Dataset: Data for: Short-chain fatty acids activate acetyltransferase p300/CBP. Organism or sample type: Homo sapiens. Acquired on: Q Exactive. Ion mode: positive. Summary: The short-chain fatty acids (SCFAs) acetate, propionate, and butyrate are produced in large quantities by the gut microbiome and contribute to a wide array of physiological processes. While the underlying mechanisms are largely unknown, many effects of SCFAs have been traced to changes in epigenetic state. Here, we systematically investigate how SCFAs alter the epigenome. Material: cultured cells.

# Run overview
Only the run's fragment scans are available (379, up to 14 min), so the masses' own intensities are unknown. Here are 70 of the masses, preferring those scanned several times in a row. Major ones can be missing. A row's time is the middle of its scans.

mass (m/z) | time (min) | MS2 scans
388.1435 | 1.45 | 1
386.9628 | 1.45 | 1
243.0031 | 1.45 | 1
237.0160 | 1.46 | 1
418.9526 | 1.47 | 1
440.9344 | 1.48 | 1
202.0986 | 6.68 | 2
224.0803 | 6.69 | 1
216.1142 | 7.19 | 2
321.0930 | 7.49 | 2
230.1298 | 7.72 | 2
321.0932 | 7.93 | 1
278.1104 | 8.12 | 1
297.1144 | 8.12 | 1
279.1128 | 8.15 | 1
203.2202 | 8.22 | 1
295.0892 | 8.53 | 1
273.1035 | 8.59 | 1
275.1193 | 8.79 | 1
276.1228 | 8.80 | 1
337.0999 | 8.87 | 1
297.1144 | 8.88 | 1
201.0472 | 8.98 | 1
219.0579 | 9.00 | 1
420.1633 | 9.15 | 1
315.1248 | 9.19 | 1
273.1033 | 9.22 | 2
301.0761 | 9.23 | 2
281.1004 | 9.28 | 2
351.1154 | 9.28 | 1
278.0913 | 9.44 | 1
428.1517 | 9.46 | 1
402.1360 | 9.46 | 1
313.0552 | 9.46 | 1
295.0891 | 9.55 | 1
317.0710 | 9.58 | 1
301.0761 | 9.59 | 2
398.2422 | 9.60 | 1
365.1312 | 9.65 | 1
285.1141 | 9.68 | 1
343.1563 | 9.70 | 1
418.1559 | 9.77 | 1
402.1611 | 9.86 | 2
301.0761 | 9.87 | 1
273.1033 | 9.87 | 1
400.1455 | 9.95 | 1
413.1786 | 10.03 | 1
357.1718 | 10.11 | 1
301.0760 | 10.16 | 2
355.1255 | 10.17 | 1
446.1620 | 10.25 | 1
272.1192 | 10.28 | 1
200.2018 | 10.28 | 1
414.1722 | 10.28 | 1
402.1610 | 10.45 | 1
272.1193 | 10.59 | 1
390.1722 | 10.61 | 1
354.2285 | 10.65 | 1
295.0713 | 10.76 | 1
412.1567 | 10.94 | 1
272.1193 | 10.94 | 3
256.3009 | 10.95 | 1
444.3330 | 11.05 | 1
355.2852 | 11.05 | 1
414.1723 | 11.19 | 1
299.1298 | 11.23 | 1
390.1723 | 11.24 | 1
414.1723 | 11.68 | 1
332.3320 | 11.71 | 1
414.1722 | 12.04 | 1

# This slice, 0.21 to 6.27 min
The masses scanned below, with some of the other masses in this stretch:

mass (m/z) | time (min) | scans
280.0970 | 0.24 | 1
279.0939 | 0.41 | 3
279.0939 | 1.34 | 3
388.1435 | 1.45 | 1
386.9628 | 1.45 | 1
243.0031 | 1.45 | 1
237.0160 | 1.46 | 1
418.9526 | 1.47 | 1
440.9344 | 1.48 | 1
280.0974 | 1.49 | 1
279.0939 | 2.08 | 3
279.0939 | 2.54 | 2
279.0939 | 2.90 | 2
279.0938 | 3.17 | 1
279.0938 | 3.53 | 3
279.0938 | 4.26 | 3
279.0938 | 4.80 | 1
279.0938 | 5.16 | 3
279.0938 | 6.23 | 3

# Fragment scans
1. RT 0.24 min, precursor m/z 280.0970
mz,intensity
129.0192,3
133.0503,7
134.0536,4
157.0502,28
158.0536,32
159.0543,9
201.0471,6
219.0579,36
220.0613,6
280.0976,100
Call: Ion formula probably C18H16OP+. What was isolated is the M+1 isotope of that ion.

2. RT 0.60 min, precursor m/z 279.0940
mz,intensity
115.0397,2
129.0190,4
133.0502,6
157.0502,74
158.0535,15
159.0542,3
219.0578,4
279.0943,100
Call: Ion formula probably C18H16OP+.

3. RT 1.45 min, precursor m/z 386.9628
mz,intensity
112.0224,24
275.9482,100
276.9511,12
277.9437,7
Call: Reads as inorganic or metal-containing ion. (p = 0.80)

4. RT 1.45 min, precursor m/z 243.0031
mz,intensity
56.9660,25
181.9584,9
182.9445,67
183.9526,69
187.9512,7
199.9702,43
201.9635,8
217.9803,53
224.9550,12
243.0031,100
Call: Reads as inorganic or metal-containing ion. (p = 0.80)

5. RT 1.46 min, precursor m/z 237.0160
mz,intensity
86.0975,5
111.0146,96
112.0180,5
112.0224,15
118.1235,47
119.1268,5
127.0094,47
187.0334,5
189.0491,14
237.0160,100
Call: Likely formula C10H8N2OS2 ([M+H]+, ion C10H9N2OS2+). (p = 0.80).
Peak formulas, by exact mass:
- m/z 111.0146 C5H5NS+•
- m/z 112.0224 C5H6NS+ loss of C5H3NOS
- m/z 127.0094 C5H5NOS+•
- m/z 187.0334 C10H7N2S+ loss of H2OS
- m/z 189.0491 C10H9N2S+ loss of OS
- m/z 237.0160 C10H9N2OS2+ precursor
Structure candidates for C10H8N2OS2 [M+H]+, most likely first:
- 0.43 2-pyridin-2-ylsulfinylsulfanylpyridine, [O-][S+](Sc1ccccn1)c1ccccn1
- 0.07 1-oxido-2-(pyridin-2-yldisulfanyl)pyridin-1-ium, [O-][n+]1ccccc1SSc1ccccn1
- 0.04 4-pyridin-4-ylsulfinylsulfanylpyridine, O=S(Sc1ccncc1)c1ccncc1
- 0.46 not listed

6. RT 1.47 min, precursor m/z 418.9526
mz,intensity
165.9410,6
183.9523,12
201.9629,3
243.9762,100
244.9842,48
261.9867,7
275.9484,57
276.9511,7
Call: Reads as inorganic or metal-containing ion. (p = 0.80)

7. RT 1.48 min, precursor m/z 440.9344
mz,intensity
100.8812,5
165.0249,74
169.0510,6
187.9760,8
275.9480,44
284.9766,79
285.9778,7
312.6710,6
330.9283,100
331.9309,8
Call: Reads as inorganic or metal-containing ion. (p = 0.80)

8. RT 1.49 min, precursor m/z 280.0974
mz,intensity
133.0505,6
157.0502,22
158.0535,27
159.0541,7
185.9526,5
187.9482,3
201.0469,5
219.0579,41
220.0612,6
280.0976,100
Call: Ion formula probably C18H16OP+. What was isolated is the M+1 isotope of that ion.

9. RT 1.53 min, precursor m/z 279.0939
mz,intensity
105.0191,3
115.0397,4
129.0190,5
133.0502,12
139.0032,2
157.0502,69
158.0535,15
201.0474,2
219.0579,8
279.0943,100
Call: Ion formula probably C18H16OP+.

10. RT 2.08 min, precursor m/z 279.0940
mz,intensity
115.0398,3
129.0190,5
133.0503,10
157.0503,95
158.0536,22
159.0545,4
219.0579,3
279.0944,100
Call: Ion formula probably C18H16OP+. Some main peaks are unassigned, so the spectrum may be mixed.

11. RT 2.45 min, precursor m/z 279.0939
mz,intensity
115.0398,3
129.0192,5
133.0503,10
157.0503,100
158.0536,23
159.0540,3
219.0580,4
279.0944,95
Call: Ion formula probably C18H16OP+. Some main peaks are unassigned, so the spectrum may be mixed.

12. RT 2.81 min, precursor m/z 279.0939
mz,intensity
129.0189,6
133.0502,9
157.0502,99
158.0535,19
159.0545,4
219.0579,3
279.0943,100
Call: Ion formula probably C18H16OP+. Some main peaks are unassigned, so the spectrum may be mixed.

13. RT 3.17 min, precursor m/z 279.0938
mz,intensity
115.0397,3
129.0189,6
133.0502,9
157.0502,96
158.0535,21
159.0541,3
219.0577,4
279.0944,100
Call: Ion formula probably C18H16OP+. Some main peaks are unassigned, so the spectrum may be mixed.

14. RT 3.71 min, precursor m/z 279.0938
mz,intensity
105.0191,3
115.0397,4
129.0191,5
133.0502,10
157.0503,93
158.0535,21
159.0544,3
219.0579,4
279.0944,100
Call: Ion formula probably C18H16OP+. Some main peaks are unassigned, so the spectrum may be mixed.

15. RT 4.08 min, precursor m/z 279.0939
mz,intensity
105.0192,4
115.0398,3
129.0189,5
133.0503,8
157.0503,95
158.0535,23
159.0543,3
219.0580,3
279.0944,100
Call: Ion formula probably C18H16OP+. Some main peaks are unassigned, so the spectrum may be mixed.

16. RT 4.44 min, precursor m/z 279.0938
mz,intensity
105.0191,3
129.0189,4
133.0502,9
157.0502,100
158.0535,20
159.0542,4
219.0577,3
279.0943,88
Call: Ion formula probably C18H16OP+. Some main peaks are unassigned, so the spectrum may be mixed.

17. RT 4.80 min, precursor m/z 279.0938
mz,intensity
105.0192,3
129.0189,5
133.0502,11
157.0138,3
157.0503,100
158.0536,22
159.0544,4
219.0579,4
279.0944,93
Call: Ion formula probably C18H16OP+. Some main peaks are unassigned, so the spectrum may be mixed.

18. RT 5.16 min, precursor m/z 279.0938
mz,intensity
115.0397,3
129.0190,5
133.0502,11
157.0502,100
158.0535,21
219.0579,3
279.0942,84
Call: Ion formula probably C18H16OP+. Some main peaks are unassigned, so the spectrum may be mixed.

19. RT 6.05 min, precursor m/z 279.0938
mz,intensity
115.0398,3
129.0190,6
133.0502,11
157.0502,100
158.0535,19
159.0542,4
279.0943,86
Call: Ion formula probably C18H16OP+. Some main peaks are unassigned, so the spectrum may be mixed.

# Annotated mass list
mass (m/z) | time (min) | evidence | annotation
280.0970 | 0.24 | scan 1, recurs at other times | perhaps an isotope peak of C18H16OP+ (perhaps background, or a peak's tail)
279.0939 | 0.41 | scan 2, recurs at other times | tentatively C18H16OP+ (perhaps background, or a peak's tail)
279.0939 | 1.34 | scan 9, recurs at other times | tentatively C18H16OP+ (perhaps background, or a peak's tail)
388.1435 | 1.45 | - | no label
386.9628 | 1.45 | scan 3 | probably an inorganic or metal-containing ion
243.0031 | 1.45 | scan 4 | probably an inorganic or metal-containing ion
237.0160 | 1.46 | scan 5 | probably C10H8N2OS2 [M+H]+
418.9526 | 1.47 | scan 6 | probably an inorganic or metal-containing ion
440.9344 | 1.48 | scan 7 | probably an inorganic or metal-containing ion
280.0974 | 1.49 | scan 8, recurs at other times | perhaps an isotope peak of C18H16OP+ (perhaps background, or a peak's tail)
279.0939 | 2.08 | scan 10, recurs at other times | tentatively C18H16OP+ (the spectrum may be mixed) (perhaps background, or a peak's tail)
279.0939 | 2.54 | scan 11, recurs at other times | tentatively C18H16OP+ (the spectrum may be mixed) (perhaps background, or a peak's tail)
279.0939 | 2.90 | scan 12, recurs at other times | tentatively C18H16OP+ (the spectrum may be mixed) (perhaps background, or a peak's tail)
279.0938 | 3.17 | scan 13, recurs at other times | tentatively C18H16OP+ (the spectrum may be mixed) (perhaps background, or a peak's tail)
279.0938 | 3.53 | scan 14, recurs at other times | tentatively C18H16OP+ (the spectrum may be mixed) (perhaps background, or a peak's tail)
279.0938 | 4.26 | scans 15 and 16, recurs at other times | tentatively C18H16OP+ (the spectrum may be mixed) (perhaps background, or a peak's tail)
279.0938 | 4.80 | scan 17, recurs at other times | tentatively C18H16OP+ (the spectrum may be mixed) (perhaps background, or a peak's tail)
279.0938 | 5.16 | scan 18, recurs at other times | tentatively C18H16OP+ (the spectrum may be mixed) (perhaps background, or a peak's tail)
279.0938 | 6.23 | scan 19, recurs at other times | tentatively C18H16OP+ (the spectrum may be mixed) (perhaps background, or a peak's tail)